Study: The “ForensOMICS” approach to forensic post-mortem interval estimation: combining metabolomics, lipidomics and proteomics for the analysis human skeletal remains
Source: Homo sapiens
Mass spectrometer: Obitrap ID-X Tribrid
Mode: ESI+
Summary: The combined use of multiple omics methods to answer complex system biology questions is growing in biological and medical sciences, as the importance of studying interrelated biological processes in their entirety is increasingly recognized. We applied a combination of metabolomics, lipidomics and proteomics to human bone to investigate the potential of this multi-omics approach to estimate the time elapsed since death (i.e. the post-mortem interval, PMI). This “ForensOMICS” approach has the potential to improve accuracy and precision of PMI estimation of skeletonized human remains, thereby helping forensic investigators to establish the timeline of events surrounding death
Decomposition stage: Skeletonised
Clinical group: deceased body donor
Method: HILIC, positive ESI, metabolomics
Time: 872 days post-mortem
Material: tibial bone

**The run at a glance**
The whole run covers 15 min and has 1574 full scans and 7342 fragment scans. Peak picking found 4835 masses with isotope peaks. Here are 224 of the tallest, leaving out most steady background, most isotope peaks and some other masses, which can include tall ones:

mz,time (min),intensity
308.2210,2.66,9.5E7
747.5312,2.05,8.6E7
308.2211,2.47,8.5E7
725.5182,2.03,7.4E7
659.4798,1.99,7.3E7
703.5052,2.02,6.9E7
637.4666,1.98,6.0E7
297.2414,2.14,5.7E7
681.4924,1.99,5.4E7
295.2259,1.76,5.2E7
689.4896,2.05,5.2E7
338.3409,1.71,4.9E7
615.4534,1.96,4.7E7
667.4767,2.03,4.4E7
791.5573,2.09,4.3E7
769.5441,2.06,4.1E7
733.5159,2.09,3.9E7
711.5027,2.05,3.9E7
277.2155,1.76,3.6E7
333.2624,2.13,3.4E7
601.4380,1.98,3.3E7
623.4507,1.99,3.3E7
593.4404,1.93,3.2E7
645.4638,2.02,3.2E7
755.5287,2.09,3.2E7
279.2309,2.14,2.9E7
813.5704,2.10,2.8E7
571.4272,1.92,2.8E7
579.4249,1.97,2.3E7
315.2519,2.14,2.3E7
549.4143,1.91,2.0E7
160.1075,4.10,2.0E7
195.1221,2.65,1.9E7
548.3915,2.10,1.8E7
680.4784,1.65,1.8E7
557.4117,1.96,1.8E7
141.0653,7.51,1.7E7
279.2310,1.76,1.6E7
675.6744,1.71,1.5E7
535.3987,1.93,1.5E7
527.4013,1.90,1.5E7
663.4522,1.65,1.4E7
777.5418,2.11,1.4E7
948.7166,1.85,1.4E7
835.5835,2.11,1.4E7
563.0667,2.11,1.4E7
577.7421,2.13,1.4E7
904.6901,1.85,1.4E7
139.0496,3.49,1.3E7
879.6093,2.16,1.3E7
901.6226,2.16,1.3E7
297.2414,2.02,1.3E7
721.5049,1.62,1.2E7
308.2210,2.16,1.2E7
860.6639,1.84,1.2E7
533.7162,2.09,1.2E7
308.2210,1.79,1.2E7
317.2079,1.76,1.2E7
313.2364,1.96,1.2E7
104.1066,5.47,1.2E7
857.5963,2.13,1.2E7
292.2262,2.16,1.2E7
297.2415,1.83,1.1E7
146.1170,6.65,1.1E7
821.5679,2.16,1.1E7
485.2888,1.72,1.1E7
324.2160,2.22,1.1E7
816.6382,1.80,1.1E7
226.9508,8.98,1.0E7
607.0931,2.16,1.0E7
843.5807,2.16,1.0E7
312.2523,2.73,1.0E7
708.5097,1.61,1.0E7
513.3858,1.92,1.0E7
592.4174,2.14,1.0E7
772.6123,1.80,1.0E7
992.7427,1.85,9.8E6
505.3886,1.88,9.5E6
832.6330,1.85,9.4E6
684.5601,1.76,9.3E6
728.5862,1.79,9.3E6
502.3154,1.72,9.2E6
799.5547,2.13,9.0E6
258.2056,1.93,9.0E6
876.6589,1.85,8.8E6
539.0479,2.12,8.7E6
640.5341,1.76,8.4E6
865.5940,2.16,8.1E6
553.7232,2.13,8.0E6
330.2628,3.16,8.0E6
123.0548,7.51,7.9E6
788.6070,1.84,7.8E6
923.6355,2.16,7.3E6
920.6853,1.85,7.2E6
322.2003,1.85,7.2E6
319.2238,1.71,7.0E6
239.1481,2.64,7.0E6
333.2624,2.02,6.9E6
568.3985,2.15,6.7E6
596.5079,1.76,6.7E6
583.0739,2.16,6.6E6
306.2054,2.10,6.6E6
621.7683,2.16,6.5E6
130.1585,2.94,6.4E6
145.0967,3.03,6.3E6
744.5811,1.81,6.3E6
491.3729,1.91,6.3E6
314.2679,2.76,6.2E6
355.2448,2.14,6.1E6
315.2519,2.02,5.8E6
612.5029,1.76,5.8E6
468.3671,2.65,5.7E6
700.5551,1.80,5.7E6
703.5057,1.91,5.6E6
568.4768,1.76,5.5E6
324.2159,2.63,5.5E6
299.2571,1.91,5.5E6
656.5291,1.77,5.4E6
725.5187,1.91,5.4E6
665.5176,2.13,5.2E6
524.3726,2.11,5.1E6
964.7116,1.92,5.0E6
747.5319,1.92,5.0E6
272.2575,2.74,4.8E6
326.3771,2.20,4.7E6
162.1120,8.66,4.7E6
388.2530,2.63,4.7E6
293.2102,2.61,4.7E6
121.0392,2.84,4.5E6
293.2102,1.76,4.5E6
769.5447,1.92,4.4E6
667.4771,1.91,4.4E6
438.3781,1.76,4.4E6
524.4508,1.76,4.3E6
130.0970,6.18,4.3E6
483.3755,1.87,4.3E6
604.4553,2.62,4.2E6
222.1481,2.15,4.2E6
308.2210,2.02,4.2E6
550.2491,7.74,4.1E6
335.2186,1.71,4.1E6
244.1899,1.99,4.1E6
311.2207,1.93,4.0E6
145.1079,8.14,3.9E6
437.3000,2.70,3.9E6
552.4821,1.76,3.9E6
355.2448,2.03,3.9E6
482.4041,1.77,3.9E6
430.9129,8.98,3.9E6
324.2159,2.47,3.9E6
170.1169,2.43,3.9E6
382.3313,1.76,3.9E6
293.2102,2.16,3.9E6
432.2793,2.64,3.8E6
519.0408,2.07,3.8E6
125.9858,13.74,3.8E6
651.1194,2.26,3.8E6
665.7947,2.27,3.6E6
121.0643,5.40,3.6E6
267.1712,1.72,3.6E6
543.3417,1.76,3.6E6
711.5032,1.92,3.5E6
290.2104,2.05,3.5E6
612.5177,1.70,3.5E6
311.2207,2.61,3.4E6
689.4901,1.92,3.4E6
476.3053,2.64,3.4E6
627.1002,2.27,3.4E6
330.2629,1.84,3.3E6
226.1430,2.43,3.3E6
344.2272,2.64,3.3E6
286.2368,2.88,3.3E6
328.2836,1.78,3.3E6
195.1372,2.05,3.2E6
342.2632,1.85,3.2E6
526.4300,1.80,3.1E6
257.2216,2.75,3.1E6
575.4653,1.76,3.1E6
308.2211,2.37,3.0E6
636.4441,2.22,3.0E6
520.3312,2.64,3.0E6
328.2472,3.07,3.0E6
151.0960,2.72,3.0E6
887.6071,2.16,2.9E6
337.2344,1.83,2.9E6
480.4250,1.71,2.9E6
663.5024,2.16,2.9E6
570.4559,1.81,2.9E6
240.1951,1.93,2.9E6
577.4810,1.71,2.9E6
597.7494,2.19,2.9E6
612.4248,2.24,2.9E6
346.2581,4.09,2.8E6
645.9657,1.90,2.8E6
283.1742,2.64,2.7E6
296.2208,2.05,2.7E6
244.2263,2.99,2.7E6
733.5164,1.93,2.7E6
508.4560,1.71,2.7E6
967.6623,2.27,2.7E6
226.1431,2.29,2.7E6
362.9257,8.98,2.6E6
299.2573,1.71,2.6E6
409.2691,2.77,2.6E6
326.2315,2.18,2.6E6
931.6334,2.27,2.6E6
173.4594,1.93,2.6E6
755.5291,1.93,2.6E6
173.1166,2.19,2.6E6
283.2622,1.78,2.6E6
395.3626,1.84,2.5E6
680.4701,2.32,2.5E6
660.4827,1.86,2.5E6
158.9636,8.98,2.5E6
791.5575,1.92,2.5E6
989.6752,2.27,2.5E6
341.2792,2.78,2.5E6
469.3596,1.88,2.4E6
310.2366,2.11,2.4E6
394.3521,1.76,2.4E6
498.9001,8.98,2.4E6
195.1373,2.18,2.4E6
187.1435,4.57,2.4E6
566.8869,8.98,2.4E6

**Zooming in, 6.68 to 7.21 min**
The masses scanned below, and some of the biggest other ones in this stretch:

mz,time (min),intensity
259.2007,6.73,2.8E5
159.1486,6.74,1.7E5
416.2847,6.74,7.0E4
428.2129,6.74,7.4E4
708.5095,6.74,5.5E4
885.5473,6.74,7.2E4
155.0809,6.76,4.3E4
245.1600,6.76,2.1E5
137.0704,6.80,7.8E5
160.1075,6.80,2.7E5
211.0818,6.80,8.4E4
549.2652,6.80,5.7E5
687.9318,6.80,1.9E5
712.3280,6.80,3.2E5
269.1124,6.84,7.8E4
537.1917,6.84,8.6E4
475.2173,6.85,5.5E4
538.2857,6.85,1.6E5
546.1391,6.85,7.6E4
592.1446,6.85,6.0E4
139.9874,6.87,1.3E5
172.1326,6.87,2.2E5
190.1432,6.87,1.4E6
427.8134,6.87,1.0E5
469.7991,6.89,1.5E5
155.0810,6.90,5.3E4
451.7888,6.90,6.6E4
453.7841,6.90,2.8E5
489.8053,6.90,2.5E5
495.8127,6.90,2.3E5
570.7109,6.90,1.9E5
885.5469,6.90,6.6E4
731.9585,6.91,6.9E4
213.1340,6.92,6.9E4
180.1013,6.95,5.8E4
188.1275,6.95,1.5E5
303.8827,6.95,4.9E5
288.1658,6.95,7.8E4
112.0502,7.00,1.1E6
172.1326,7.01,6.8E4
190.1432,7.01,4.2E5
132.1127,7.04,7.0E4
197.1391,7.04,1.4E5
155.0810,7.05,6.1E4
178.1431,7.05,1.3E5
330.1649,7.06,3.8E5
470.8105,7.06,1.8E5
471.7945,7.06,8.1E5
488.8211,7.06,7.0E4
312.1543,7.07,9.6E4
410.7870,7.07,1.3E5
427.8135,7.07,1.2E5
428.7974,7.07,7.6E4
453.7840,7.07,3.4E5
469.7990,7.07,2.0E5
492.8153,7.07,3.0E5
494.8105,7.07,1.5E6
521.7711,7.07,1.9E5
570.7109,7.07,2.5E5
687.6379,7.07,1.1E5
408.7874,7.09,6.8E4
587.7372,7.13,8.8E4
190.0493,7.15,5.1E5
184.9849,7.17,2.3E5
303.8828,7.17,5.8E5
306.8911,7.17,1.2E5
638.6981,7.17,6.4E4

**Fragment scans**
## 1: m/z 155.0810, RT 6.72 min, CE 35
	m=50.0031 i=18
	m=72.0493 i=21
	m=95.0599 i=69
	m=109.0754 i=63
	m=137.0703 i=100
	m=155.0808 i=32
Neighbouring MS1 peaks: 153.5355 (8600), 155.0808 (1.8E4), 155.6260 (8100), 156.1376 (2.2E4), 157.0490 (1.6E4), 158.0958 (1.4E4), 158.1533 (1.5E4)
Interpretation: Likely formula C7H10N2O2 ([M+H]+, ion C7H11N2O2+). Confidence 0.90.
Peaks: m/z 50.0031 C3N+; m/z 95.0599 C5H7N2+ loss of C2H4O2; m/z 109.0754 C6H9N2+ loss of CH2O2; m/z 137.0703 C7H9N2O+ loss of H2O; m/z 155.0808 precursor
Ranked candidates for C7H10N2O2 [M+H]+: 3-(1H-imidazol-4-yl)-2-methylpropanoic acid, CC(Cc1c[nH]cn1)C(=O)O: 28%; 3-(1-methylpyrazol-3-yl)propanoic acid, Cn1ccc(CCC(=O)O)n1: 3%; other: 69%

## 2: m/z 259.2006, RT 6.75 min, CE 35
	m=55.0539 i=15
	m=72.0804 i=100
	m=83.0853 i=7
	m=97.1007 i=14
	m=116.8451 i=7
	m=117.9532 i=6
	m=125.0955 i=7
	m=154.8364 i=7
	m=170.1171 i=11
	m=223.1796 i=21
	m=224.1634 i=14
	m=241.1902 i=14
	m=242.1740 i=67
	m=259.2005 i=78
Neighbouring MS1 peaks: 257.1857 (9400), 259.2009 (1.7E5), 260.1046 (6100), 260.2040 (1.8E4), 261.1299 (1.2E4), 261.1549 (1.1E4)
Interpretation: Likely formula C13H26N2O3 ([M+H]+, ion C13H27N2O3+). Confidence 0.99.
Peaks: m/z 55.0539 C4H7+; m/z 72.0804 C4H10N+; m/z 83.0853 C6H11+; m/z 97.1007 C7H13+; m/z 125.0955 C8H13O+; m/z 170.1171 C9H16NO2+ loss of C4H11NO; m/z 223.1796 C13H23N2O+ loss of 2 H2O; m/z 224.1634 C13H22NO2+ loss of H2O + NH3; m/z 241.1902 C13H25N2O2+ loss of H2O; m/z 242.1740 C13H24NO3+ loss of NH3; m/z 259.2005 precursor
Ranked candidates for C13H26N2O3 [M+H]+: NCCCCNC(=O)CCCCCCCC(=O)O (in silico): 19%; other: 81%

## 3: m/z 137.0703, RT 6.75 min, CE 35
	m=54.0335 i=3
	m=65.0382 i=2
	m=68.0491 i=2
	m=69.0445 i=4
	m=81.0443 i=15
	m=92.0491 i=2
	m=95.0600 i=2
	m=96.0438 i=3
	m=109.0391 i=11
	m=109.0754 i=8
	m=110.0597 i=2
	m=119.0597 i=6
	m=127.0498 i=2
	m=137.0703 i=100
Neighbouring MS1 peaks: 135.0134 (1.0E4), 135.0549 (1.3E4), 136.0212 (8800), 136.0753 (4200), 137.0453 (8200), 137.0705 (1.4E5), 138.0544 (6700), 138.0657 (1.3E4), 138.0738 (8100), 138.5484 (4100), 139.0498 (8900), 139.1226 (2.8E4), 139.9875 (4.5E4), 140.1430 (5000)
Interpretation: Ion formula C7H9N2O+; adduct and structure open. Confidence 1.00.
Peaks: m/z 54.0335 C3H4N+ loss of C4H5NO; m/z 65.0382 C5H5+ loss of C2H4N2O; m/z 68.0491 C4H6N+ loss of C3H3NO; m/z 69.0445 C3H5N2+ loss of C4H4O; m/z 81.0443 C4H5N2+ loss of C3H4O; m/z 92.0491 C6H6N+ loss of CH3NO; m/z 95.0600 C5H7N2+ loss of C2H2O; m/z 96.0438 C5H6NO+ loss of C2H3N; m/z 109.0391 C5H5N2O+ loss of C2H4; m/z 109.0754 C6H9N2+ loss of CO; m/z 110.0597 C6H8NO+ loss of HCN; m/z 119.0597 C7H7N2+ loss of H2O; m/z 137.0703 precursor

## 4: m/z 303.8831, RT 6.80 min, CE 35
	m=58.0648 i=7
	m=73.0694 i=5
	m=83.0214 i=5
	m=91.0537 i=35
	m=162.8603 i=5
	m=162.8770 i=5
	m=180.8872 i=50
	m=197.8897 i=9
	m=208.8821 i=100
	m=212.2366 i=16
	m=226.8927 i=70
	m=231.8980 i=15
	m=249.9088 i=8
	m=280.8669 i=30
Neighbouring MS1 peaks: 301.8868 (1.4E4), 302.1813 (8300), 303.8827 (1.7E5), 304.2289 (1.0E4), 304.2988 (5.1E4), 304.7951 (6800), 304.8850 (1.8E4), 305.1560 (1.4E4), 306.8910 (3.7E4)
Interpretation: Reads as inorganic or metal-containing ion. Confidence 0.80.

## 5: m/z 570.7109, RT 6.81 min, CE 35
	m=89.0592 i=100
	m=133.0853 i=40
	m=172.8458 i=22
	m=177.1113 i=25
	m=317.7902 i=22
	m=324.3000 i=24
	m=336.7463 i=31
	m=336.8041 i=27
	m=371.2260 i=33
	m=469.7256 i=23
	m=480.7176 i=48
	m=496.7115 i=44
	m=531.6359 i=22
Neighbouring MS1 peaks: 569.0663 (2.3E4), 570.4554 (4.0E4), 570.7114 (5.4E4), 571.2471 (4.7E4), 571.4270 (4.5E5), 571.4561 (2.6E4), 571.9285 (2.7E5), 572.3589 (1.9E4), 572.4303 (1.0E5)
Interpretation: Reads as inorganic or metal-containing ion. A better scan would help confirm this. Confidence 0.78. The spectrum may be mixed.

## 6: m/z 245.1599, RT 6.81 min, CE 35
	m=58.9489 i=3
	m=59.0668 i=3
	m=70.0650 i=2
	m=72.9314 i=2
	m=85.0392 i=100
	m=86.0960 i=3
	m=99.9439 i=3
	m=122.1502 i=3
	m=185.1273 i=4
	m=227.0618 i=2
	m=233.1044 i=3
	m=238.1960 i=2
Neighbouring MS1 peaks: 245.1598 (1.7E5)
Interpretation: Best ion formula, uncertain: C10H21N4O3+. A better scan would help confirm this. Confidence 0.77.
Peaks: m/z 85.0392 C3H5N2O+

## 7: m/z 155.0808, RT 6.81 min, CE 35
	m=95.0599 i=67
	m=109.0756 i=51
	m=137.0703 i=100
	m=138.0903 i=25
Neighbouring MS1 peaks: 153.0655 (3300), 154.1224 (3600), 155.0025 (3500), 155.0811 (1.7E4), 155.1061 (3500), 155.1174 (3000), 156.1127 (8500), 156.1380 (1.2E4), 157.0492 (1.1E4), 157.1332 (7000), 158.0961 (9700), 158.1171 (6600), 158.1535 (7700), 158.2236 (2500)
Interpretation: Likely formula C7H10N2O2 ([M+H]+, ion C7H11N2O2+). Confidence 0.90.
Peaks: m/z 95.0599 C5H7N2+ loss of C2H4O2; m/z 109.0756 C6H9N2+ loss of CH2O2; m/z 137.0703 C7H9N2O+ loss of H2O
Ranked candidates for C7H10N2O2 [M+H]+: 3-(1H-imidazol-4-yl)-2-methylpropanoic acid, CC(Cc1c[nH]cn1)C(=O)O: 25%; other: 75%

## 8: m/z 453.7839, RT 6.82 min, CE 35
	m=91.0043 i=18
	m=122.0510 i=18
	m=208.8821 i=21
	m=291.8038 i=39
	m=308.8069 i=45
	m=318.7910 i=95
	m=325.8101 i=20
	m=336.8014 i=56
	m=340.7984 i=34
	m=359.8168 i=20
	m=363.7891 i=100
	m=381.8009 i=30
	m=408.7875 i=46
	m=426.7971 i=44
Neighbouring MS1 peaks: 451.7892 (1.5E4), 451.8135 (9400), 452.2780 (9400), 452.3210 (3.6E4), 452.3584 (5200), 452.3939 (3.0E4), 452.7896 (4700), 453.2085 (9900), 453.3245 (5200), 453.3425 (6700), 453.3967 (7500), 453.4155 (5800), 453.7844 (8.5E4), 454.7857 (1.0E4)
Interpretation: Reads as inorganic or metal-containing ion. Confidence 0.80.

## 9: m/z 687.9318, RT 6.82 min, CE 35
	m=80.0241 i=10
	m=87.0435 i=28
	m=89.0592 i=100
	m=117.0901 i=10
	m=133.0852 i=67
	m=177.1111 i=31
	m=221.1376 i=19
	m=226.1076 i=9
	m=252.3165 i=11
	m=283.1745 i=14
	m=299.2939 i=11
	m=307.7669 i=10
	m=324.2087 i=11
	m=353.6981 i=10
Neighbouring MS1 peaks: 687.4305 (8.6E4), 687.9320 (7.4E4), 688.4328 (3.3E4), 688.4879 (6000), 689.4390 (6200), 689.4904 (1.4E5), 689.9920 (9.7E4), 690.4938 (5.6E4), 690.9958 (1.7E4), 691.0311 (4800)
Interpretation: No annotation. The spectrum may be mixed.

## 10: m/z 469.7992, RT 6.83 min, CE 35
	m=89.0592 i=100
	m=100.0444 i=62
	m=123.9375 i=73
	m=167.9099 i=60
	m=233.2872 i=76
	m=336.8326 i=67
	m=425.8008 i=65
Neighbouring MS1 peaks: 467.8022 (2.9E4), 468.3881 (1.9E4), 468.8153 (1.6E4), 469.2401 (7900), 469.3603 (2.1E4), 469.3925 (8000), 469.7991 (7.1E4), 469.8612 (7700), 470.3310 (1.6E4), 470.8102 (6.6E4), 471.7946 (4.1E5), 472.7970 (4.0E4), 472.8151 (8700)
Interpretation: Reads as inorganic or metal-containing ion. A better scan would help confirm this. Confidence 0.78.

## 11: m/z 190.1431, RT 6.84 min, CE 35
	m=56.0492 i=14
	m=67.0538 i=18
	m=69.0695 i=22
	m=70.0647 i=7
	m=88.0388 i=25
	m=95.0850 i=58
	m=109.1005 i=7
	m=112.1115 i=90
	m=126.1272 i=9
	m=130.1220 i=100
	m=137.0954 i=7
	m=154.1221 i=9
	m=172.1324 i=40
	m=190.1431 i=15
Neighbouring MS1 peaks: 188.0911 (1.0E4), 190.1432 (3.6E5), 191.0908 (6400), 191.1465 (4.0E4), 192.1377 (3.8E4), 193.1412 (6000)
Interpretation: Likely formula C9H19NO3 ([M+H]+, ion C9H20NO3+). Confidence 0.98. Likely class: Carboxylic acids and derivatives.
Peaks: m/z 56.0492 C3H6N+; m/z 67.0538 C5H7+; m/z 69.0695 C5H9+; m/z 70.0647 C4H8N+; m/z 88.0388 C3H6NO2+; m/z 95.0850 C7H11+; m/z 109.1005 C8H13+; m/z 112.1115 C7H14N+ loss of C2H6O3; m/z 126.1272 C8H16N+ loss of CH2O2 + H2O; m/z 130.1220 C7H16NO+ loss of C2H4O2; m/z 137.0954 C9H13O+ loss of 2 H2O + NH3; m/z 154.1221 C9H16NO+ loss of 2 H2O; m/z 172.1324 C9H18NO2+ loss of H2O; m/z 190.1431 precursor
Ranked candidates for C9H19NO3 [M+H]+: CCCCCC(O)C(N)CC(=O)O (in silico): 19%; CCCCC(O)CC(N)CC(=O)O (in silico): 3%; other: 78%

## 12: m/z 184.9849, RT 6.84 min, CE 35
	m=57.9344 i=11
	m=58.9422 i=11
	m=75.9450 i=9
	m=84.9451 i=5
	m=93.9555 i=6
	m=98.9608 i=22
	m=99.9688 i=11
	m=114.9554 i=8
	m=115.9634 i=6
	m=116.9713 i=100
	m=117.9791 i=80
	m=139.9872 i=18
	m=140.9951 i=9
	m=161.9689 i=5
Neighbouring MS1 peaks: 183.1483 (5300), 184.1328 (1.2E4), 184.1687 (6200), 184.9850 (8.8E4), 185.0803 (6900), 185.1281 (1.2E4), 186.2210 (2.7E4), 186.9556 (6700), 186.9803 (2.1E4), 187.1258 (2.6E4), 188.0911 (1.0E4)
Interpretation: Reads as inorganic or metal-containing ion. Confidence 0.80.

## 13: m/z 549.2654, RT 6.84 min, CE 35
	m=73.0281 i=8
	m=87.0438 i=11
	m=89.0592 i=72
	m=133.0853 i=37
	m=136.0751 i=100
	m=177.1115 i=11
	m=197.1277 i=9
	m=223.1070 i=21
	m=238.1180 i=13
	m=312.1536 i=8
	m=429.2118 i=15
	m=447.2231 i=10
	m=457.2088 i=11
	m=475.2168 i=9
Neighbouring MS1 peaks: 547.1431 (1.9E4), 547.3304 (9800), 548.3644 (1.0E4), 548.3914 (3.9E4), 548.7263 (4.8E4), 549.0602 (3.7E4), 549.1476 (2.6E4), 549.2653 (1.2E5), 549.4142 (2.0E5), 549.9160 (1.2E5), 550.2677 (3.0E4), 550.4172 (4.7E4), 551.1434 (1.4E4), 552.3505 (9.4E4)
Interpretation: Best ion formula, uncertain: C25H37N6O8+. Confidence 0.82. The spectrum may be mixed.
Peaks: m/z 73.0281 C3H5O2+; m/z 87.0438 C4H7O2+; m/z 89.0592 C4H9O2+; m/z 133.0853 C6H13O3+; m/z 136.0751 C8H10NO+; m/z 177.1115 C8H17O4+; m/z 197.1277 C10H17N2O2+; m/z 223.1070 C11H15N2O3+; m/z 238.1180 C11H16N3O3+; m/z 312.1536 C14H22N3O5+; m/z 429.2118 C22H29N4O5+; m/z 475.2168 C23H31N4O7+ loss of C2H6N2O

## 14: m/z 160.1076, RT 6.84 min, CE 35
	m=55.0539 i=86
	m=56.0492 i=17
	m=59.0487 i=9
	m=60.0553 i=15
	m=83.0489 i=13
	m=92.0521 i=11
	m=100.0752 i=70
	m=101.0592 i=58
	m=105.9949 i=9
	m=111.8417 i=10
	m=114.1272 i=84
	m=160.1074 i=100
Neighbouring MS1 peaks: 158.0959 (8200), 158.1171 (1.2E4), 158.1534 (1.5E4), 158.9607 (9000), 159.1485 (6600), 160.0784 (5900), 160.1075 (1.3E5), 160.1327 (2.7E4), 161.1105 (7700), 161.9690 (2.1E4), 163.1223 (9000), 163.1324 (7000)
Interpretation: Likely formula C6H13N3O2 ([M+H]+, ion C6H14N3O2+). Confidence 0.95.
Peaks: m/z 55.0539 C4H7+; m/z 56.0492 C3H6N+; m/z 59.0487 C3H7O+; m/z 83.0489 C5H7O+ loss of CH7N3O; m/z 100.0752 C5H10NO+ loss of CH4N2O; m/z 101.0592 C5H9O2+ loss of CH5N3; m/z 160.1074 precursor
Ranked candidates for C6H13N3O2 [M+H]+: delta-guanidinovaleric acid, N=C(N)NCCCCC(=O)O: 31%; other: 69%

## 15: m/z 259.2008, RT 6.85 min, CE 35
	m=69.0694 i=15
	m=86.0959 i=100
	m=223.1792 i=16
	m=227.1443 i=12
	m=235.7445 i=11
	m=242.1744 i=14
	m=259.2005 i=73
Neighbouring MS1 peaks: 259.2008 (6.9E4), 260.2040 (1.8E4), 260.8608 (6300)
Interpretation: [M+H]+ of C13H26N2O3; a weak lead is Leu-leu-ome, COC(=O)C(CC(C)C)NC(=O)C(N)CC(C)C or something close to it. Confidence 0.63. Likely class: Carboxylic acids and derivatives.
Peaks: m/z 69.0694 C5H9+; m/z 86.0959 C5H12N+; m/z 223.1792 C13H23N2O+ loss of 2 H2O; m/z 242.1744 C13H24NO3+ loss of NH3; m/z 259.2005 precursor
Ranked candidates for C13H26N2O3 [M+H]+: Leu-leu-ome, COC(=O)C(CC(C)C)NC(=O)C(N)CC(C)C: 36%; CCCCC(N)C(=O)NC(CC(C)C)C(=O)OC: 7%; NCCCCCNC(=O)CCCCCCC(=O)O (in silico): 3%; other: 54%

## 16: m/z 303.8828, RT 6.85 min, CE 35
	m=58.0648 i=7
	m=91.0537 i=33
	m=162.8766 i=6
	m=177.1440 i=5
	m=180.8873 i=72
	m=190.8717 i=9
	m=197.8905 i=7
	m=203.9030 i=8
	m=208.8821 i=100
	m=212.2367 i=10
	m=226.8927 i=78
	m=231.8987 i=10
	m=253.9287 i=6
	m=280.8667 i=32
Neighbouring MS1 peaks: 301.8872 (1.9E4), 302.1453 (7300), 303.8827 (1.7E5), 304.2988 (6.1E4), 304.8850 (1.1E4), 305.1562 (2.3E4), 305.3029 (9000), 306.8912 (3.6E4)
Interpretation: Reads as inorganic or metal-containing ion. Confidence 0.80.

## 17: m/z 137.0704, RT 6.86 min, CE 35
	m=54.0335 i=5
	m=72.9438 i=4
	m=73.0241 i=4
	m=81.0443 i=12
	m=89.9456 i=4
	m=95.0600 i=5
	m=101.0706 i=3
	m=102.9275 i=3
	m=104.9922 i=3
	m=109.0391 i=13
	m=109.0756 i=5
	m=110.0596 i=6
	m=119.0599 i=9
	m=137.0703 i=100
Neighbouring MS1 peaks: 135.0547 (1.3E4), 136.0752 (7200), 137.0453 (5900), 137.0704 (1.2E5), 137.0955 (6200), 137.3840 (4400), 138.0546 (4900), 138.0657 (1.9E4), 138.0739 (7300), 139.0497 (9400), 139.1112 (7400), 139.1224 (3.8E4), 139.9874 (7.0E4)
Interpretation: Ion formula C7H9N2O+; adduct and structure open. Confidence 1.00.
Peaks: m/z 54.0335 C3H4N+ loss of C4H5NO; m/z 81.0443 C4H5N2+ loss of C3H4O; m/z 95.0600 C5H7N2+ loss of C2H2O; m/z 109.0391 C5H5N2O+ loss of C2H4; m/z 109.0756 C6H9N2+ loss of CO; m/z 110.0596 C6H8NO+ loss of HCN; m/z 119.0599 C7H7N2+ loss of H2O; m/z 137.0703 precursor

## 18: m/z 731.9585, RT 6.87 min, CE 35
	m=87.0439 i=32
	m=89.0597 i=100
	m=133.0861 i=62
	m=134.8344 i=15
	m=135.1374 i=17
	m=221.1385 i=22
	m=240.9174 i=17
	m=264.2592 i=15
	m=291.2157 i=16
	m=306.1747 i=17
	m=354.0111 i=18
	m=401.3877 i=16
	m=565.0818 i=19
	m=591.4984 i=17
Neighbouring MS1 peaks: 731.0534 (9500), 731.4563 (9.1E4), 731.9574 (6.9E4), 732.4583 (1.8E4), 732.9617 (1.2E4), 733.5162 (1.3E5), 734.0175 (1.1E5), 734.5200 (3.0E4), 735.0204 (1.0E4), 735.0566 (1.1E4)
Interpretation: No confident match or formula. The spectrum may be mixed.

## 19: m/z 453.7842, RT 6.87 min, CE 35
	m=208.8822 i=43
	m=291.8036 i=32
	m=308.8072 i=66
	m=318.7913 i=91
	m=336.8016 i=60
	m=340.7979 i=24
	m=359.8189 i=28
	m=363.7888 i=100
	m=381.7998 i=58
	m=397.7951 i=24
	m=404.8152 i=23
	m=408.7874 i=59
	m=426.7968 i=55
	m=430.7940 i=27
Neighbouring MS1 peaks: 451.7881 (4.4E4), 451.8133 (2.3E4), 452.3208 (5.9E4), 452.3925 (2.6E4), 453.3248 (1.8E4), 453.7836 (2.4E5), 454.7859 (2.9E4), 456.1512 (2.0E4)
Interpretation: Reads as inorganic or metal-containing ion. Confidence 0.80.

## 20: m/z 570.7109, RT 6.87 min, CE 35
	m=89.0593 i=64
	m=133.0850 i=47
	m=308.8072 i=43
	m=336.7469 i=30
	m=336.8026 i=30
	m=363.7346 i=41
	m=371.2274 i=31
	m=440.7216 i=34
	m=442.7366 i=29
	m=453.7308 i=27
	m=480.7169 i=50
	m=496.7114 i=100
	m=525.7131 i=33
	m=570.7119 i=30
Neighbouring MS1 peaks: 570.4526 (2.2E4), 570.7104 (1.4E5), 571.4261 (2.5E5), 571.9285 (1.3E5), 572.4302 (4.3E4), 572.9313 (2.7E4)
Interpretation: Reads as inorganic or metal-containing ion. A better scan would help confirm this. Confidence 0.78.

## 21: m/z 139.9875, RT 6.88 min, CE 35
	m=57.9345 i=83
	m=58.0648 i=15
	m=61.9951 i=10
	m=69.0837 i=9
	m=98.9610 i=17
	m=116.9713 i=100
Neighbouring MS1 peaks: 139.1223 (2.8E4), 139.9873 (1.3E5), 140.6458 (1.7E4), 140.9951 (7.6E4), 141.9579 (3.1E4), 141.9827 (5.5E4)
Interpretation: Reads as inorganic or metal-containing ion. Confidence 0.80.

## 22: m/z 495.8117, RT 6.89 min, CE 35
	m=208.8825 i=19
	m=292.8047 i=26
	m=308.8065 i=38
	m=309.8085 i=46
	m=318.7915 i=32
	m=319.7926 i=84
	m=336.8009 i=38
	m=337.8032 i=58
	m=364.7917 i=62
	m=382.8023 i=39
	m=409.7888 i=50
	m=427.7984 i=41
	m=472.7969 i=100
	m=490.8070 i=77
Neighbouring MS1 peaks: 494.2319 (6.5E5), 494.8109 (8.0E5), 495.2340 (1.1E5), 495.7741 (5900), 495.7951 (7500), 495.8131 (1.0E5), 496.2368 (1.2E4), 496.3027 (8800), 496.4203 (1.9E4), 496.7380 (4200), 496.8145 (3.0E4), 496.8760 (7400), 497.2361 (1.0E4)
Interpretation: Reads as inorganic or metal-containing ion. Confidence 0.80. The spectrum may be mixed.

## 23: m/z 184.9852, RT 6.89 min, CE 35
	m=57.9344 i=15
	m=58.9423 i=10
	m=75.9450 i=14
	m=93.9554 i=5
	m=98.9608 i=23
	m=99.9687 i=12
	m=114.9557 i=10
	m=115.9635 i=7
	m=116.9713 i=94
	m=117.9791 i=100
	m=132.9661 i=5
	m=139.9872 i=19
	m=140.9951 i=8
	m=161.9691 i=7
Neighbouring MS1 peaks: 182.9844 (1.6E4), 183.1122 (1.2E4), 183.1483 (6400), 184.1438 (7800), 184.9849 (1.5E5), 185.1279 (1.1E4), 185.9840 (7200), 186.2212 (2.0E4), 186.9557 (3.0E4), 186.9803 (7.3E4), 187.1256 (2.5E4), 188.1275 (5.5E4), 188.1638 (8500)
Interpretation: Reads as inorganic or metal-containing ion. Confidence 0.80.

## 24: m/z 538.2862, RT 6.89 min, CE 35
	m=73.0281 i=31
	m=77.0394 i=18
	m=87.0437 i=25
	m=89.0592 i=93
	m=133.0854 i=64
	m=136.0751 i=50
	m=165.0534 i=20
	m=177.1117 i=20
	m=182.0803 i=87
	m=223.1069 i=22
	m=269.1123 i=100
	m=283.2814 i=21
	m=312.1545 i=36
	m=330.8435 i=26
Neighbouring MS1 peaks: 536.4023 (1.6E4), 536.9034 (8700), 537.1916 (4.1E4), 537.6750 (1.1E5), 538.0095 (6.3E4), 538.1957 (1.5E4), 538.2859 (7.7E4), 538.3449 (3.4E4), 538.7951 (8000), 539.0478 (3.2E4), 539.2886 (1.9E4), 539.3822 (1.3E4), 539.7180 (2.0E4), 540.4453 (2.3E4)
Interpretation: Likely formula C25H36N4O8 ([M+NH4]+, ion C25H40N5O8+). Confidence 0.81. The spectrum may be mixed.
Peaks: m/z 73.0281 C3H5O2+; m/z 87.0437 C4H7O2+; m/z 89.0592 C4H9O2+; m/z 133.0854 C6H13O3+; m/z 136.0751 C8H10NO+; m/z 165.0534 C9H9O3+; m/z 182.0803 C9H12NO3+; m/z 223.1069 C11H15N2O3+; m/z 269.1123 C12H17N2O5+; m/z 312.1545 C14H22N3O5+

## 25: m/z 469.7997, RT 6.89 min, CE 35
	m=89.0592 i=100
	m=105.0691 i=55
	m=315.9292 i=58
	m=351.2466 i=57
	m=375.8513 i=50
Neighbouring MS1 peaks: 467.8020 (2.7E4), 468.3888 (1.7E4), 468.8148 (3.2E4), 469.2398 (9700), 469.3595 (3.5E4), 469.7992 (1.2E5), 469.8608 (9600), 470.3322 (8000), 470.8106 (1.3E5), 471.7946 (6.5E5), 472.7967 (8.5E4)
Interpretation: Reads as inorganic or metal-containing ion. A better scan would help confirm this. Confidence 0.78.

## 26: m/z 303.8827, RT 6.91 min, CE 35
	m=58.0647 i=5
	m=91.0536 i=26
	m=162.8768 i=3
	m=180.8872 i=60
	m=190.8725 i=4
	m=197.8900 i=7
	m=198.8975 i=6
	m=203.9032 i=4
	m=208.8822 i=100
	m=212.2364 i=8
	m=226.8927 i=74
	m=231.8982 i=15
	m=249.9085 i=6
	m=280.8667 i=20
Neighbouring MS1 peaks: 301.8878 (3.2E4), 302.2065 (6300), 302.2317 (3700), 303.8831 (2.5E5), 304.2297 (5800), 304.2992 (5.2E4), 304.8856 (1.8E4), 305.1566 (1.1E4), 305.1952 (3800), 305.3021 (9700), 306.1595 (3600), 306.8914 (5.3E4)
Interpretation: Reads as inorganic or metal-containing ion. Confidence 0.80.

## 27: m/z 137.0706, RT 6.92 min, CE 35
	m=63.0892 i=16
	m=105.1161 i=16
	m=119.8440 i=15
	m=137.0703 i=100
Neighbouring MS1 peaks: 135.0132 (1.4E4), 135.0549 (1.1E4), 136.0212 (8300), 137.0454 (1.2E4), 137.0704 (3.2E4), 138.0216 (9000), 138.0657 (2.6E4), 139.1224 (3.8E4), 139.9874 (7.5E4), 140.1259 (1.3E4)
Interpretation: Best ion formula, uncertain: C7H9N2O+.

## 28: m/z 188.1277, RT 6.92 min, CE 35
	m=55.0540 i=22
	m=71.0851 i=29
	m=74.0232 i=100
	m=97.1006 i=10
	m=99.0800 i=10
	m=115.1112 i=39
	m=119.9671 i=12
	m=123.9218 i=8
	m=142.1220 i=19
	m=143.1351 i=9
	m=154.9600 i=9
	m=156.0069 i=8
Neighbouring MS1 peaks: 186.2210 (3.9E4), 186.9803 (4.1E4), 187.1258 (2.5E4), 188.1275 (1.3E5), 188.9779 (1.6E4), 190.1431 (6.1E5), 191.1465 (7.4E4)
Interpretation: [M+H]+ of C9H17NO3; best candidate, uncertain: 2-amino-4-oxononanoic acid, CCCCCC(=O)CC(N)C(=O)O. Confidence 0.67. Likely class: Carboxylic acids and derivatives.
Peaks: m/z 55.0540 C4H7+; m/z 71.0851 C5H11+; m/z 74.0232 C2H4NO2+; m/z 97.1006 C7H13+ loss of C2H5NO3; m/z 99.0800 C6H11O+ loss of C3H7NO2; m/z 115.1112 C7H15O+ loss of C2H3NO2; m/z 142.1220 C8H16NO+ loss of CH2O2
Ranked candidates for C9H17NO3 [M+H]+: 2-amino-4-oxononanoic acid, CCCCCC(=O)CC(N)C(=O)O: 67%; other: 33%

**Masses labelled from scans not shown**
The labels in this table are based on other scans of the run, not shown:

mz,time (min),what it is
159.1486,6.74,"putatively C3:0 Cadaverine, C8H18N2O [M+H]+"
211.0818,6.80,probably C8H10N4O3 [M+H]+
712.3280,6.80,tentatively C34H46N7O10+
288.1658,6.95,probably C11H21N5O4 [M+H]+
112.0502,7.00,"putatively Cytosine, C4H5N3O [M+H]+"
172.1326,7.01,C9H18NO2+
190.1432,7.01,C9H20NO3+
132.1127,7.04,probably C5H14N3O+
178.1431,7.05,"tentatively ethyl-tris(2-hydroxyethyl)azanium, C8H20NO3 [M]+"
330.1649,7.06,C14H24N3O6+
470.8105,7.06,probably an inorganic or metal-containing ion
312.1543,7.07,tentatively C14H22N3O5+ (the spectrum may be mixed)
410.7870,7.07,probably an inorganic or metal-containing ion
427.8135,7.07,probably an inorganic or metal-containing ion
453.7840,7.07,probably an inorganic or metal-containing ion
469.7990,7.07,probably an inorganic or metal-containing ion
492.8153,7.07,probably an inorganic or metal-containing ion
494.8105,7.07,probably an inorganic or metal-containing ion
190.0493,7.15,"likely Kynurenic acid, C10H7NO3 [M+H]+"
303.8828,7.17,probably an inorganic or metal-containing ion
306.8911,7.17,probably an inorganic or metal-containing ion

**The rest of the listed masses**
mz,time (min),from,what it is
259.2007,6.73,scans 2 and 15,"tentatively Leu-leu-ome or an isomer, C13H26N2O3 [M+H]+"
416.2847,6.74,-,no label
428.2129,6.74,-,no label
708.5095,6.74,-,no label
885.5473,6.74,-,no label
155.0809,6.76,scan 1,probably C7H10N2O2 [M+H]+
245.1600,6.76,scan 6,tentatively C10H21N4O3+
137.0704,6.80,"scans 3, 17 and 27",C7H9N2O+
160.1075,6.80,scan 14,probably C6H13N3O2 [M+H]+
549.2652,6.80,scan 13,tentatively C25H37N6O8+ (the spectrum may be mixed)
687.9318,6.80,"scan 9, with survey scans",probably an isotope peak of 687.4302
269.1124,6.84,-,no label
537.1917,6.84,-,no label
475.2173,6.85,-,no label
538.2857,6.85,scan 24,probably C25H36N4O8 [M+NH4]+ (the spectrum may be mixed)
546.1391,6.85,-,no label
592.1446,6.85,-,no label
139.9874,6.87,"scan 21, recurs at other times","probably an inorganic or metal-containing ion (perhaps background, or a peak's tail)"
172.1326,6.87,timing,probably [M+H-H2O]+ of the molecule that gives 190.1432 (C9H19NO3)
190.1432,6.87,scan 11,probably C9H19NO3 [M+H]+
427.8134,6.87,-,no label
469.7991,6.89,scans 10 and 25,probably an inorganic or metal-containing ion
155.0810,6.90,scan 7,probably C7H10N2O2 [M+H]+
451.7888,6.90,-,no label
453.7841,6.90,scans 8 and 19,probably an inorganic or metal-containing ion
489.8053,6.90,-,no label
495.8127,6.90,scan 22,probably an inorganic or metal-containing ion
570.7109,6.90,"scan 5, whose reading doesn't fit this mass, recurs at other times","no label (perhaps background, or a peak's tail)"
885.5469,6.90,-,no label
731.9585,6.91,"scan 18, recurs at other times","no label (perhaps background, or a peak's tail)"
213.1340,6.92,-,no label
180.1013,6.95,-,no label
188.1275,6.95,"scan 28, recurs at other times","tentatively 2-amino-4-oxononanoic acid, C9H17NO3 [M+H]+ (perhaps background, or a peak's tail)"
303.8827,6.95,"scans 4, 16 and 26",probably an inorganic or metal-containing ion
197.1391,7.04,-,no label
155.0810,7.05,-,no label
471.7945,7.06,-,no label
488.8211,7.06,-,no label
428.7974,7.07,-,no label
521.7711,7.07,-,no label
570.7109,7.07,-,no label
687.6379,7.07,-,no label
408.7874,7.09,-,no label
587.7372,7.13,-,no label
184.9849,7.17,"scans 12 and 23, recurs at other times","probably an inorganic or metal-containing ion (perhaps background, or a peak's tail)"
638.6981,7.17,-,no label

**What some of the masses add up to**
- At 6.87 min, 2 masses probably come from one molecule, C9H19NO3: 190.1432 [M+H]+ and 172.1326 [M+H-H2O]+.